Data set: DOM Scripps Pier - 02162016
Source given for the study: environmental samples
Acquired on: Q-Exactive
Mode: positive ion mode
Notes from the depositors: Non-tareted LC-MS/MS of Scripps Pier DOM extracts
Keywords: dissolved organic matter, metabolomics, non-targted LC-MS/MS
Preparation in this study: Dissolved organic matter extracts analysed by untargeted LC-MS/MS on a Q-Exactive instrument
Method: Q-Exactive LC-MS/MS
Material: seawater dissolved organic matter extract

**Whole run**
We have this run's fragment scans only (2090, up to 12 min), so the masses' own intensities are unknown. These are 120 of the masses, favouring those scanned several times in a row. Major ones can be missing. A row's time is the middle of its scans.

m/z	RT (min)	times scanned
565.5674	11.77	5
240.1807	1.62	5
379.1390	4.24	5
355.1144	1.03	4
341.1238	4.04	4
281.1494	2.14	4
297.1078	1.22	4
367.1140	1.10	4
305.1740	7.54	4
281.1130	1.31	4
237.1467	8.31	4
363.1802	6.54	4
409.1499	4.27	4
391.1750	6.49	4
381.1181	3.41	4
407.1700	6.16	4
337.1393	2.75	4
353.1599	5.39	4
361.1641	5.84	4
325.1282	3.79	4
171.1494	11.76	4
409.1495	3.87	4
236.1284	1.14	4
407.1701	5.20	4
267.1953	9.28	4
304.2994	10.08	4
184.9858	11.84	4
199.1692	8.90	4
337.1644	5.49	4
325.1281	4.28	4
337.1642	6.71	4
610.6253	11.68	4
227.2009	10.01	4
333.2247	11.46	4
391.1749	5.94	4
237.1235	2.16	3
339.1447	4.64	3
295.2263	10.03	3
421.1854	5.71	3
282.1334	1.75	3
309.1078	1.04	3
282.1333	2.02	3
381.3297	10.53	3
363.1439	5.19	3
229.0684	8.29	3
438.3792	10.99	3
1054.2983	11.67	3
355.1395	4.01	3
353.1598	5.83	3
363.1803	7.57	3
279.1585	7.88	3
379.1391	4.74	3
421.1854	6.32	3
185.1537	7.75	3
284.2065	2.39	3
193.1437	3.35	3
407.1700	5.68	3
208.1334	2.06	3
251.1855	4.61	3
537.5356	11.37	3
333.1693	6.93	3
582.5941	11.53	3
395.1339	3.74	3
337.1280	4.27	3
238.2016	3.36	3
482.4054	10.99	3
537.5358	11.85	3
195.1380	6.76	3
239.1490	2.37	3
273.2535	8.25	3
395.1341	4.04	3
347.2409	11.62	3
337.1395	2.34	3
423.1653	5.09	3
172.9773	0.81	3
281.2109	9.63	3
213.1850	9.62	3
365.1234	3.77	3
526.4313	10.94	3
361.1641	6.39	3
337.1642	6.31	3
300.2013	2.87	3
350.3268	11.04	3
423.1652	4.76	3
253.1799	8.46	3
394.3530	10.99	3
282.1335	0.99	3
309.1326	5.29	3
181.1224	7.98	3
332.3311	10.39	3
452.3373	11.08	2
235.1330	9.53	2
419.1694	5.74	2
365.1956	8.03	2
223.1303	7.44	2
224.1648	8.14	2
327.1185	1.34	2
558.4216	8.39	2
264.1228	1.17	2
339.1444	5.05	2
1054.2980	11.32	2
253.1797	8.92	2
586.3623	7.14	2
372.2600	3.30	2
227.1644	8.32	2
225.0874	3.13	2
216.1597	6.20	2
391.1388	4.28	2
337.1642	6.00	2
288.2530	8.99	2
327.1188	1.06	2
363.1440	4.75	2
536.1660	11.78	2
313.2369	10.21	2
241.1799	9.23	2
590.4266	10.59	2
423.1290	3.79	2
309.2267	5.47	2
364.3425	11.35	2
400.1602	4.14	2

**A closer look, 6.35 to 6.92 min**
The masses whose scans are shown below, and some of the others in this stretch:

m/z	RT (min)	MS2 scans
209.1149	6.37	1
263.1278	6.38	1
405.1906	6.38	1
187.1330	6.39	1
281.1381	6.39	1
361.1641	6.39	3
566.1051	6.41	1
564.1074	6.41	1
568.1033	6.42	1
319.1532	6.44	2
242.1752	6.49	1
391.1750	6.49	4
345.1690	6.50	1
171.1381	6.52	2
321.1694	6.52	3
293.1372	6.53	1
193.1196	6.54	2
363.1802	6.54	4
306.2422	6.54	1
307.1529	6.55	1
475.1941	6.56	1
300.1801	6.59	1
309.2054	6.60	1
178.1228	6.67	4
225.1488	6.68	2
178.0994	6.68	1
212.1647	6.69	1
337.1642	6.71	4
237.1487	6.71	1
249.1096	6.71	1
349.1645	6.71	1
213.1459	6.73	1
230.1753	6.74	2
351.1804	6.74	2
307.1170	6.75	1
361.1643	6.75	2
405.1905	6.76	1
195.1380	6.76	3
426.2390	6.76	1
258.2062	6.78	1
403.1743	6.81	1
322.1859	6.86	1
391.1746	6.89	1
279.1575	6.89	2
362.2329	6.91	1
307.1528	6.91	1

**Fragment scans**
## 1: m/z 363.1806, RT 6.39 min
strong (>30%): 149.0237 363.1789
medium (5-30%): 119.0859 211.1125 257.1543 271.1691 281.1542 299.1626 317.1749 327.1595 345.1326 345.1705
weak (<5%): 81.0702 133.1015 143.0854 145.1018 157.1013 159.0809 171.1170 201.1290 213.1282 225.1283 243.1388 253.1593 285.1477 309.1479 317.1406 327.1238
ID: Likely formula C20H26O6 ([M+H]+, ion C20H27O6+). Confidence 0.93.
Fragment ions: 81.0702: C6H9+; 119.0859: C9H11+; 133.1015: C10H13+; 143.0854: C11H11+; 145.1018: C11H13+; 149.0237: C8H5O3+; 157.1013: C12H13+; 159.0809: C11H11O+; 171.1170: C13H15+; 211.1125: C15H15O+; 213.1282: C15H17O+; 225.1283: C16H17O+; 243.1388: C16H19O2+; 253.1593: C18H21O+; 257.1543: C17H21O2+; 271.1691: C18H23O2+ loss of C2H4O4; 281.1542: C19H21O2+; 285.1477: C18H21O3+ loss of C2H6O3; 309.1479: C20H21O3+ loss of 3 H2O; 317.1749: C19H25O4+ loss of CH2O2; 327.1595: C20H23O4+ loss of 2 H2O; 345.1705: C20H25O5+ loss of H2O; 363.1789: C20H27O6+ (precursor)

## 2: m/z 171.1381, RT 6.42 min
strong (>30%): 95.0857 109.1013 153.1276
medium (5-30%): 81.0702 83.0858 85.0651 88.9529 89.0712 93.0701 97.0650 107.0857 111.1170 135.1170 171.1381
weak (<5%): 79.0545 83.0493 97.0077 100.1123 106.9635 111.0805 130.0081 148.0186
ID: Likely formula C10H18O2 ([M+H]+, ion C10H19O2+). Confidence 0.99.
Fragment ions: 81.0702: C6H9+ loss of C4H10O2; 83.0858: C6H11+ loss of C4H8O2; 85.0651: C5H9O+ loss of C5H10O; 93.0701: C7H9+; 95.0857: C7H11+ loss of C3H8O2; 97.0650: C6H9O+ loss of C4H10O; 107.0857: C8H11+; 109.1013: C8H13+ loss of C2H6O2; 111.0805: C7H11O+ loss of C3H8O; 111.1170: C8H15+ loss of C2H4O2; 135.1170: C10H15+ loss of 2 H2O; 153.1276: C10H17O+ loss of H2O; 171.1381: C10H19O2+ (precursor)
Candidates for C10H18O2 [M+H]+, with the chance of each: 3-propan-2-ylheptane-2,6-dione, CC(=O)CCC(C(C)=O)C(C)C: 0.18; delta-Decalactone, CCCCCC1CCCC(=O)O1: 0.08; decane-2,9-dione, CC(=O)CCCCCCC(C)=O: 0.04; none of these: 0.70

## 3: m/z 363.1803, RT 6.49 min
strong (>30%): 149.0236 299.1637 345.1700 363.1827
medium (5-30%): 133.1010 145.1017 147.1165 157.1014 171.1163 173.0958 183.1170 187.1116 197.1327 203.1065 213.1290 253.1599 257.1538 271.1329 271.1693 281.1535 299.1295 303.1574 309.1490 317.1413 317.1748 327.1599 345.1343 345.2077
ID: Likely formula C20H26O6 ([M+H]+, ion C20H27O6+). Confidence 0.83.
Fragment ions: 133.1010: C10H13+; 145.1017: C11H13+; 147.1165: C11H15+; 149.0236: C8H5O3+; 157.1014: C12H13+; 171.1163: C13H15+; 173.0958: C12H13O+; 183.1170: C14H15+; 187.1116: C13H15O+; 197.1327: C15H17+; 203.1065: C13H15O2+; 253.1599: C18H21O+; 257.1538: C17H21O2+; 271.1329: C17H19O3+ loss of C3H8O3; 271.1693: C18H23O2+ loss of C2H4O4; 281.1535: C19H21O2+; 299.1295: C18H19O4+; 299.1637: C19H23O3+ loss of CH2O2 + H2O; 309.1490: C20H21O3+ loss of 3 H2O; 317.1748: C19H25O4+ loss of CH2O2; 327.1599: C20H23O4+ loss of 2 H2O; 345.1700: C20H25O5+ loss of H2O; 363.1827: C20H27O6+ (precursor)

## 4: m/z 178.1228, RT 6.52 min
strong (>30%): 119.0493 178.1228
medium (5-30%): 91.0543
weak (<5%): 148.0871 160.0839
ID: Composition C11H16NO+; not identified further. Confidence 0.99.
Fragment ions: 91.0543: C7H7+ loss of C4H9NO; 119.0493: C8H7O+ loss of C3H9N; 178.1228: C11H16NO+ (precursor)

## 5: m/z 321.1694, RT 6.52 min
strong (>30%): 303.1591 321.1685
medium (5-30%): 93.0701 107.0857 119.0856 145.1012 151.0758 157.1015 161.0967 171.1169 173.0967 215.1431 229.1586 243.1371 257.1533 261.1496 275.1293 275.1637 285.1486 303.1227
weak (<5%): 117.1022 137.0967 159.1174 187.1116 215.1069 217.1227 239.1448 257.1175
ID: Likely formula C18H24O5 ([M+H]+, ion C18H25O5+). Confidence 0.83.
Fragment ions: 93.0701: C7H9+; 107.0857: C8H11+; 119.0856: C9H11+; 137.0967: C9H13O+; 145.1012: C11H13+; 151.0758: C9H11O2+; 157.1015: C12H13+; 159.1174: C12H15+; 161.0967: C11H13O+; 171.1169: C13H15+; 173.0967: C12H13O+; 187.1116: C13H15O+; 215.1069: C14H15O2+; 215.1431: C15H19O+; 217.1227: C14H17O2+; 229.1586: C16H21O+ loss of C2H4O4; 257.1175: C16H17O3+; 257.1533: C17H21O2+ loss of CH2O2 + H2O; 261.1496: C16H21O3+ loss of C2H4O2; 275.1293: C16H19O4+ loss of C2H6O; 275.1637: C17H23O3+ loss of CH2O2; 285.1486: C18H21O3+ loss of 2 H2O; 303.1591: C18H23O4+ loss of H2O; 321.1685: C18H25O5+ (precursor)

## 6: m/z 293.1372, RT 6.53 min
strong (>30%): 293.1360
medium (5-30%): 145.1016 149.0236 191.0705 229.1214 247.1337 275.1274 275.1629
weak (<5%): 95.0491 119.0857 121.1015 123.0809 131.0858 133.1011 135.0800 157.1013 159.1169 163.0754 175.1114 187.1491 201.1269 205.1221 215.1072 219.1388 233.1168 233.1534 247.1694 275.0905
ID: Losses from the precursor: H2O to 275.1274, C2H4O2 to 233.1168, CH2O2 + H2O to 229.1214. By mass alone: 159.1169 C12H15+, 157.1013 C12H13+, 145.1016 C11H13+, 133.1011 C10H13+, 131.0858 C10H11+, 123.0809 C8H11O+, 121.1015 C9H13+, 119.0857 C9H11+.

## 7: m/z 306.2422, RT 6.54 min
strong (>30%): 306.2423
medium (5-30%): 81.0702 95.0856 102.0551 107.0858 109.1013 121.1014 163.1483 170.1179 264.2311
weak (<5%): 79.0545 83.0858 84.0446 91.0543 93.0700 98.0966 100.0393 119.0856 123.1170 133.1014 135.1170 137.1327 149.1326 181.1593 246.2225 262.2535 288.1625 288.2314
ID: Composition C19H32NO2+; not identified further. Confidence 0.99.
Fragment ions: 79.0545: C6H7+; 81.0702: C6H9+; 83.0858: C6H11+; 84.0446: C4H6NO+; 91.0543: C7H7+; 93.0700: C7H9+; 95.0856: C7H11+; 98.0966: C6H12N+; 100.0393: C4H6NO2+; 102.0551: C4H8NO2+; 107.0858: C8H11+; 109.1013: C8H13+; 119.0856: C9H11+; 121.1014: C9H13+; 123.1170: C9H15+; 133.1014: C10H13+; 135.1170: C10H15+; 137.1327: C10H17+; 149.1326: C11H17+; 163.1483: C12H19+; 170.1179: C9H16NO2+; 181.1593: C12H21O+; 246.2225: C17H28N+ loss of C2H4O2; 262.2535: C18H32N+ loss of CO2; 288.2314: C19H30NO+ loss of H2O; 306.2423: C19H32NO2+ (precursor)

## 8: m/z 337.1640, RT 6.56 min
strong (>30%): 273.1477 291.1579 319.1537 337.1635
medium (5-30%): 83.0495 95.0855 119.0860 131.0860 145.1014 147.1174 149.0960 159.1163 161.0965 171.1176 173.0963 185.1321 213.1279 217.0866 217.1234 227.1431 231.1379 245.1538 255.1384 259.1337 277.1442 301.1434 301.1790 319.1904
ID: Likely formula C18H24O6 ([M+H]+, ion C18H25O6+). Confidence 0.95.
Fragment ions: 83.0495: C5H7O+; 95.0855: C7H11+; 119.0860: C9H11+; 131.0860: C10H11+; 145.1014: C11H13+; 147.1174: C11H15+; 149.0960: C10H13O+; 159.1163: C12H15+; 161.0965: C11H13O+; 171.1176: C13H15+; 173.0963: C12H13O+; 185.1321: C14H17+; 213.1279: C15H17O+; 217.0866: C13H13O3+; 217.1234: C14H17O2+; 227.1431: C16H19O+; 231.1379: C15H19O2+; 245.1538: C16H21O2+ loss of C2H4O4; 255.1384: C17H19O2+; 259.1337: C16H19O3+ loss of C2H6O3; 273.1477: C17H21O3+ loss of CH2O2 + H2O; 277.1442: C16H21O4+ loss of C2H4O2; 301.1434: C18H21O4+ loss of 2 H2O; 319.1537: C18H23O5+ loss of H2O; 337.1635: C18H25O6+ (precursor)

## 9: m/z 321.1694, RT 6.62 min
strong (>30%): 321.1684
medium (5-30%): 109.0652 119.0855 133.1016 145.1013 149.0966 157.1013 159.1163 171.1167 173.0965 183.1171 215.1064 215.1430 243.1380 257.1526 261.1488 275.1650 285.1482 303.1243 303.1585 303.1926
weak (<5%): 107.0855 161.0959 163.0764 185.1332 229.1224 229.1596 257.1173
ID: Likely formula C18H24O5 ([M+H]+, ion C18H25O5+). Confidence 0.87.
Fragment ions: 107.0855: C8H11+; 109.0652: C7H9O+; 119.0855: C9H11+; 133.1016: C10H13+; 145.1013: C11H13+; 149.0966: C10H13O+; 157.1013: C12H13+; 159.1163: C12H15+; 161.0959: C11H13O+; 163.0764: C10H11O2+; 171.1167: C13H15+; 173.0965: C12H13O+; 183.1171: C14H15+; 185.1332: C14H17+; 215.1064: C14H15O2+; 215.1430: C15H19O+; 229.1224: C15H17O2+ loss of C3H8O3; 229.1596: C16H21O+ loss of C2H4O4; 243.1380: C16H19O2+ loss of C2H6O3; 257.1173: C16H17O3+; 261.1488: C16H21O3+ loss of C2H4O2; 275.1650: C17H23O3+ loss of CH2O2; 285.1482: C18H21O3+ loss of 2 H2O; 303.1585: C18H23O4+ loss of H2O; 321.1684: C18H25O5+ (precursor)

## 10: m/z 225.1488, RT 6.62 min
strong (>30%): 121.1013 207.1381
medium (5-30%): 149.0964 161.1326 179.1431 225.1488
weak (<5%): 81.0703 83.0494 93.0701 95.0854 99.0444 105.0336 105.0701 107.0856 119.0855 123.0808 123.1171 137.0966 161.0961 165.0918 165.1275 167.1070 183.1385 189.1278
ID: Likely formula C13H20O3 ([M+H]+, ion C13H21O3+). Confidence 0.93.
Fragment ions: 121.1013: C9H13+; 149.0964: C10H13O+ loss of C3H8O2; 161.1326: C12H17+ loss of CH2O2 + H2O; 179.1431: C12H19O+ loss of CH2O2; 207.1381: C13H19O2+ loss of H2O; 225.1488: C13H21O3+ (precursor)

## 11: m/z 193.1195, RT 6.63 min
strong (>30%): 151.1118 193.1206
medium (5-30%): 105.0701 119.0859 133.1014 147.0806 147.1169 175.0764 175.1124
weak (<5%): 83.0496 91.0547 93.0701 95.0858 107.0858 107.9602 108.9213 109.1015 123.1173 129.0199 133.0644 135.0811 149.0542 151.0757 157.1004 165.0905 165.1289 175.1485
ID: This mass peaks at the same time as that of scan 2, and together they fit one molecule, C10H18O2, as [M+H]+ there and [M+Na]+ here. [M+Na]+ of C10H18O2; probably gamma-Decalactone, CCCCCCC1CCC(=O)O1 or a near isomer. A better scan would help confirm this. Confidence 0.83.
Fragment ions: 83.0496: C5H7O+; 91.0547: C7H7+; 93.0701: C7H9+; 95.0858: C7H11+ loss of C3H7NaO2; 105.0701: C8H9+; 107.0858: C8H11+; 109.1015: C8H13+ loss of C2H5NaO2; 119.0859: C9H11+; 123.1173: C9H15+ loss of CH3NaO2; 133.1014: C10H13+; 151.1118: C10H15O+; 193.1206: C10H18NaO2+ (precursor)

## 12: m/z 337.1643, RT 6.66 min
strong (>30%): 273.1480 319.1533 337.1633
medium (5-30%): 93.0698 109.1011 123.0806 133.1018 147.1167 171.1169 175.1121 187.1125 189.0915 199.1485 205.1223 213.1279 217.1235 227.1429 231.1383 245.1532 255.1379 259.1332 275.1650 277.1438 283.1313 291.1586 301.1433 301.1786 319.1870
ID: Likely formula C18H24O6 ([M+H]+, ion C18H25O6+). Confidence 0.95.
Fragment ions: 93.0698: C7H9+; 109.1011: C8H13+; 123.0806: C8H11O+; 133.1018: C10H13+; 147.1167: C11H15+; 171.1169: C13H15+; 175.1121: C12H15O+; 187.1125: C13H15O+; 189.0915: C12H13O2+; 199.1485: C15H19+; 205.1223: C13H17O2+; 213.1279: C15H17O+; 217.1235: C14H17O2+; 227.1429: C16H19O+; 231.1383: C15H19O2+; 245.1532: C16H21O2+ loss of C2H4O4; 255.1379: C17H19O2+; 259.1332: C16H19O3+ loss of C2H6O3; 273.1480: C17H21O3+ loss of CH2O2 + H2O; 275.1650: C17H23O3+ loss of CH2O3; 277.1438: C16H21O4+ loss of C2H4O2; 291.1586: C17H23O4+ loss of CH2O2; 301.1433: C18H21O4+ loss of 2 H2O; 319.1533: C18H23O5+ loss of H2O; 337.1633: C18H25O6+ (precursor)

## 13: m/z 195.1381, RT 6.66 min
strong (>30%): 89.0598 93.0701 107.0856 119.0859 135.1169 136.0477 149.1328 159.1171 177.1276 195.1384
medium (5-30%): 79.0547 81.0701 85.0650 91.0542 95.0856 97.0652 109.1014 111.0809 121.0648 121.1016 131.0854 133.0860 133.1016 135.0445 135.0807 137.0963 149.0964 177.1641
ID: Composition C12H19O2+; not identified further. Confidence 1.00.
Fragment ions: 79.0547: C6H7+; 81.0701: C6H9+; 85.0650: C5H9O+; 91.0542: C7H7+; 93.0701: C7H9+; 95.0856: C7H11+; 97.0652: C6H9O+ loss of C6H10O; 107.0856: C8H11+ loss of C4H8O2; 109.1014: C8H13+ loss of C4H6O2; 111.0809: C7H11O+ loss of C5H8O; 119.0859: C9H11+ loss of C3H8O2; 121.0648: C8H9O+ loss of C4H10O; 121.1016: C9H13+ loss of C3H6O2; 131.0854: C10H11+; 133.1016: C10H13+ loss of C2H6O2; 135.0807: C9H11O+ loss of C3H8O; 135.1169: C10H15+ loss of C2H4O2; 137.0963: C9H13O+ loss of C3H6O; 149.0964: C10H13O+ loss of C2H6O; 149.1328: C11H17+ loss of CH2O2; 159.1171: C12H15+ loss of 2 H2O; 177.1276: C12H17O+ loss of H2O; 195.1384: C12H19O2+ (precursor)

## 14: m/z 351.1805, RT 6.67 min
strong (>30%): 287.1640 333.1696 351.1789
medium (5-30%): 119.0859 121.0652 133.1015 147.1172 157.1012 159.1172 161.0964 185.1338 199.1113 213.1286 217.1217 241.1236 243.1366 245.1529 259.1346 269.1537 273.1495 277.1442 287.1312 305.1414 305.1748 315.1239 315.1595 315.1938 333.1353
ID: Composition C19H27O6+; not identified further. Confidence 0.98.
Fragment ions: 119.0859: C9H11+; 121.0652: C8H9O+; 133.1015: C10H13+; 147.1172: C11H15+; 157.1012: C12H13+; 159.1172: C12H15+; 161.0964: C11H13O+; 185.1338: C14H17+; 199.1113: C14H15O+; 213.1286: C15H17O+; 217.1217: C14H17O2+; 241.1236: C16H17O2+; 245.1529: C16H21O2+; 259.1346: C16H19O3+ loss of C3H8O3; 269.1537: C18H21O2+; 273.1495: C17H21O3+ loss of C2H6O3; 277.1442: C16H21O4+ loss of C3H6O2; 287.1640: C18H23O3+ loss of CH2O2 + H2O; 305.1748: C18H25O4+ loss of CH2O2; 315.1595: C19H23O4+ loss of 2 H2O; 333.1696: C19H25O5+ loss of H2O; 351.1789: C19H27O6+ (precursor)
Candidates for C19H26O6 [M+H]+, with the chance of each: CC1=CC2OC(=O)C3(C)C2C(CC2(C)OC1CC2=O)OC3(O)C(C)C: 0.04; Eurycolactone E, CC1=CC(O)C(O)C2(C)C1CC(=O)C1(C)C3C(=O)OC(C3C)C(O)C12: 0.04; Paecilomycine A, C=C1CC2OC(=O)C(C)C2C(C)(CC(=O)O)C1CCC(C)=CC(=O)O: 0.03; none of these: 0.89

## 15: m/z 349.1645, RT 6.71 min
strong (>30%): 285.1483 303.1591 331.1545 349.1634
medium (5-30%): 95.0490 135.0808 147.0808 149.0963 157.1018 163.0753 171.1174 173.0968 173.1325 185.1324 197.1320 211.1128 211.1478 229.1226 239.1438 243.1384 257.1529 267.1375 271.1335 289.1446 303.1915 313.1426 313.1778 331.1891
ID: Likely formula C19H24O6 ([M+H]+, ion C19H25O6+). Confidence 0.85.
Fragment ions: 95.0490: C6H7O+; 135.0808: C9H11O+; 147.0808: C10H11O+; 149.0963: C10H13O+; 157.1018: C12H13+; 163.0753: C10H11O2+; 171.1174: C13H15+; 173.0968: C12H13O+; 173.1325: C13H17+; 185.1324: C14H17+; 197.1320: C15H17+; 211.1128: C15H15O+; 211.1478: C16H19+; 229.1226: C15H17O2+; 239.1438: C17H19O+; 243.1384: C16H19O2+; 257.1529: C17H21O2+ loss of C2H4O4; 267.1375: C18H19O2+; 271.1335: C17H19O3+ loss of C2H6O3; 285.1483: C18H21O3+ loss of CH2O2 + H2O; 289.1446: C17H21O4+ loss of C2H4O2; 303.1591: C18H23O4+ loss of CH2O2; 313.1426: C19H21O4+ loss of 2 H2O; 331.1545: C19H23O5+ loss of H2O; 349.1634: C19H25O6+ (precursor)

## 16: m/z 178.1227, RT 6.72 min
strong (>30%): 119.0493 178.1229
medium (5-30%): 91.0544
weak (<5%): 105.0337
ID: Composition C11H16NO+; not identified further. Confidence 1.00.
Fragment ions: 91.0544: C7H7+ loss of C4H9NO; 119.0493: C8H7O+ loss of C3H9N; 178.1229: C11H16NO+ (precursor)
Candidates for C11H16NO [M]+, with the chance of each: trimethyl(phenacyl)azanium, C[N+](C)(C)CC(=O)c1ccccc1: 0.31; none of these: 0.69

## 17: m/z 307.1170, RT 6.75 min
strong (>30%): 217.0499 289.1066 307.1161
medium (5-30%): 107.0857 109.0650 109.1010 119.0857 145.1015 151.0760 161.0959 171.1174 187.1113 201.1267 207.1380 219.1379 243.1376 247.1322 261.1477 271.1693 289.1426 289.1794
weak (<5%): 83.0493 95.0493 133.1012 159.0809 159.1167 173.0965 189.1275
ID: Likely formula C16H18O6 ([M+H]+, ion C16H19O6+). Confidence 0.88.
Fragment ions: 83.0493: C5H7O+; 95.0493: C6H7O+; 107.0857: C8H11+; 109.0650: C7H9O+; 109.1010: C8H13+; 119.0857: C9H11+; 133.1012: C10H13+; 145.1015: C11H13+; 151.0760: C9H11O2+; 159.0809: C11H11O+; 159.1167: C12H15+; 161.0959: C11H13O+; 171.1174: C13H15+; 173.0965: C12H13O+; 187.1113: C13H15O+; 189.1275: C13H17O+; 207.1380: C13H19O2+ loss of C3O4; 217.0499: C12H9O4+ loss of C4H10O2; 219.1379: C14H19O2+ loss of C2O4; 289.1066: C16H17O5+ loss of H2O; 307.1161: C16H19O6+ (precursor)

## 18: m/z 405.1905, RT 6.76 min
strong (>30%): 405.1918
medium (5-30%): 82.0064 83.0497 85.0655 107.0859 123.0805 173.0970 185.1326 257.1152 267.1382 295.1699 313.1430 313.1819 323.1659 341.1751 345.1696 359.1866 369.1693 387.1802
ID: Composition C22H29O7+; not identified further. Confidence 0.98.
Fragment ions: 83.0497: C5H7O+; 85.0655: C5H9O+; 107.0859: C8H11+; 123.0805: C8H11O+; 173.0970: C12H13O+; 185.1326: C14H17+; 267.1382: C18H19O2+; 295.1699: C20H23O2+; 313.1430: C19H21O4+ loss of C3H8O3; 323.1659: C21H23O3+; 341.1751: C21H25O4+ loss of CH2O2 + H2O; 345.1696: C20H25O5+ loss of C2H4O2; 359.1866: C21H27O5+ loss of CH2O2; 369.1693: C22H25O5+ loss of 2 H2O; 387.1802: C22H27O6+ loss of H2O; 405.1918: C22H29O7+ (precursor)
Candidates for C22H28O7 [M+H]+, with the chance of each: CC1(O)C(=O)C(=O)C=C2CCC3C4CCC(O)(C(=O)CO)C4(C)CC(=O)C3C21C: 0.31; CC1C(=O)OC2CC34C5OC(=O)C3(OC3OC(=O)C(C)C34C(C(C)(C)C)C5C)C21: 0.07; CC1CC2C(C(=O)CC3(C)C2CCC3(O)C(=O)CO)C2(C)C1=CC(=O)C(=O)C2O: 0.05; none of these: 0.57

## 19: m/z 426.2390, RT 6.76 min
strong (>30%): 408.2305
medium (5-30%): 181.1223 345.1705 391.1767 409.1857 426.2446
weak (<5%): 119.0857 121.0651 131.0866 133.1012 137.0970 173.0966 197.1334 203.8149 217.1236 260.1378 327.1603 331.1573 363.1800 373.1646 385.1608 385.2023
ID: Ranked ion formulas (unconfirmed): C24H32N3O4+ 0.66. The first would be C24H31N3O4 as [M+H]+. If C24H32N3O4+: fragments: 408.2305 C24H30N3O3+, 327.1603 C20H23O4+, 181.1223 C11H17O2+.

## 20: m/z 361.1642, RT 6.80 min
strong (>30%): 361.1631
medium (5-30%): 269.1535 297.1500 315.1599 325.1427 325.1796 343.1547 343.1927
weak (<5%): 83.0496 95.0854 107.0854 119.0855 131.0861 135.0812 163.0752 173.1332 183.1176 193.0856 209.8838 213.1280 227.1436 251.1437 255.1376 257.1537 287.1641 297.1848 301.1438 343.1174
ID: Likely formula C20H24O6 ([M+H]+, ion C20H25O6+). Confidence 0.83.
Fragment ions: 83.0496: C5H7O+; 95.0854: C7H11+; 107.0854: C8H11+; 119.0855: C9H11+; 131.0861: C10H11+; 135.0812: C9H11O+; 163.0752: C10H11O2+; 173.1332: C13H17+; 183.1176: C14H15+; 193.0856: C11H13O3+; 213.1280: C15H17O+; 227.1436: C16H19O+; 251.1437: C18H19O+; 255.1376: C17H19O2+; 257.1537: C17H21O2+; 269.1535: C18H21O2+ loss of C2H4O4; 287.1641: C18H23O3+ loss of C2H2O3; 297.1500: C19H21O3+ loss of CH2O2 + H2O; 301.1438: C18H21O4+ loss of C2H4O2; 315.1599: C19H23O4+ loss of CH2O2; 325.1427: C20H21O4+ loss of 2 H2O; 343.1547: C20H23O5+ loss of H2O; 361.1631: C20H25O6+ (precursor)
Candidates for C20H24O6 [M+H]+, with the chance of each: CC1C(=O)C2(C(=O)O)CC1CCC2C12C=CC(=O)C(C)(C)C1C(=O)OC2: 0.06; Quassinol, CC1=C(O)C2OC3(O)C(=O)CC(C)C4CC5OC(=O)C=C1C5(C)C2C43C: 0.04; none of these: 0.90

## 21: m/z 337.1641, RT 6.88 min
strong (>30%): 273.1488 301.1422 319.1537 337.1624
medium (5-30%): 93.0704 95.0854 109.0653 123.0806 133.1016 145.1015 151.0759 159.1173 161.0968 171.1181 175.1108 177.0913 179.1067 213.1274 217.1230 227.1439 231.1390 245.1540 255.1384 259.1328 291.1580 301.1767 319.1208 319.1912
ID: Losses from the precursor: H2O to 319.1537, 2 H2O to 301.1422, CH2O2 to 291.1580, CH2O2 + H2O to 273.1488. By mass alone: 159.1173 C12H15+, 145.1015 C11H13+, 133.1016 C10H13+, 123.0806 C8H11O+, 109.0653 C7H9O+, 95.0854 C7H11+, 93.0704 C7H9+.

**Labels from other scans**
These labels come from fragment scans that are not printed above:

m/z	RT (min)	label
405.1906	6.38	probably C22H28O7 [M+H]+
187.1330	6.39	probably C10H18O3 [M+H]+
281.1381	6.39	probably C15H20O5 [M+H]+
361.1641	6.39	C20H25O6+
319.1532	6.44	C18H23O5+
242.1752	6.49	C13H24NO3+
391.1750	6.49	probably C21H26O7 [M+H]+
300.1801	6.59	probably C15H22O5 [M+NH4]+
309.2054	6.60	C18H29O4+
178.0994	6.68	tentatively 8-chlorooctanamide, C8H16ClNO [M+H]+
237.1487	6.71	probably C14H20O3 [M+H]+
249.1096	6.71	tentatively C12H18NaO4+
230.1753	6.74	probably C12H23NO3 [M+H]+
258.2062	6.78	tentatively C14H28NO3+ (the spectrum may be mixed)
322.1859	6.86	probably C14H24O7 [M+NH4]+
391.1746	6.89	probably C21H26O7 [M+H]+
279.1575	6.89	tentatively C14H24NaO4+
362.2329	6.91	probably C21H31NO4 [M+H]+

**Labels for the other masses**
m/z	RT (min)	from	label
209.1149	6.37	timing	probably [M+Na]+ of the molecule that gives 187.1330 (C10H18O3)
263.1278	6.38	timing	probably [M+H-H2O]+ of the molecule that gives 281.1381 (C15H20O5)
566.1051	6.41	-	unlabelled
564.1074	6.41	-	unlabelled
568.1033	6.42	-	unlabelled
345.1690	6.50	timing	probably [M+H-H2O]+ of the molecule that gives 363.1802 (C20H26O6)
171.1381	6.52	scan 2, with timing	probably [M+H]+ of the molecule that gives 193.1196 (likely gamma-Decalactone or an isomer)
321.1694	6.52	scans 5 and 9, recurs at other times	probably C18H24O5 [M+H]+ (perhaps background, or a peak's tail)
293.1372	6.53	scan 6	unlabelled
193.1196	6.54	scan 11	likely gamma-Decalactone or an isomer, C10H18O2 [M+Na]+
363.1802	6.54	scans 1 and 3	probably C20H26O6 [M+H]+
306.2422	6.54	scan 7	C19H32NO2+
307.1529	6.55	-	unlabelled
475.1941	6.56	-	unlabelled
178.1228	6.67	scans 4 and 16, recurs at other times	C11H16NO+ (perhaps background, or a peak's tail)
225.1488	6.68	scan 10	probably C13H20O3 [M+H]+
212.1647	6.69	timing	probably [M+H-H2O]+ of the molecule that gives 230.1753 (C12H23NO3)
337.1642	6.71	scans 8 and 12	probably C18H24O6 [M+H]+
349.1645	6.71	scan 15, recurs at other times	probably C19H24O6 [M+H]+ (perhaps background, or a peak's tail)
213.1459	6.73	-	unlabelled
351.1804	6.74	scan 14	C19H27O6+
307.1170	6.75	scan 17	probably C16H18O6 [M+H]+
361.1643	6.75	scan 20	probably C20H24O6 [M+H]+
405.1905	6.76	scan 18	C22H29O7+
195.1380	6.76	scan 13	C12H19O2+
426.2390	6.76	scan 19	unlabelled
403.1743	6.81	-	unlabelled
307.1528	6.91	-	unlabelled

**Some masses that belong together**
- At 6.39 min, 2 masses probably come from one molecule, C10H18O3: 187.1330 [M+H]+ and 209.1149 [M+Na]+.
- At 6.39 min, 2 masses probably come from one molecule, C15H20O5: 281.1381 [M+H]+ and 263.1278 [M+H-H2O]+.
- At 6.54 min, 2 masses probably come from one molecule, likely gamma-Decalactone or an isomer (C10H18O2): 193.1196 [M+Na]+ and 171.1381 [M+H]+.
- At 6.54 min, 2 masses probably come from one molecule, C20H26O6: 363.1802 [M+H]+ and 345.1690 [M+H-H2O]+.
- At 6.74 min, 2 masses probably come from one molecule, C12H23NO3: 230.1753 [M+H]+ and 212.1647 [M+H-H2O]+.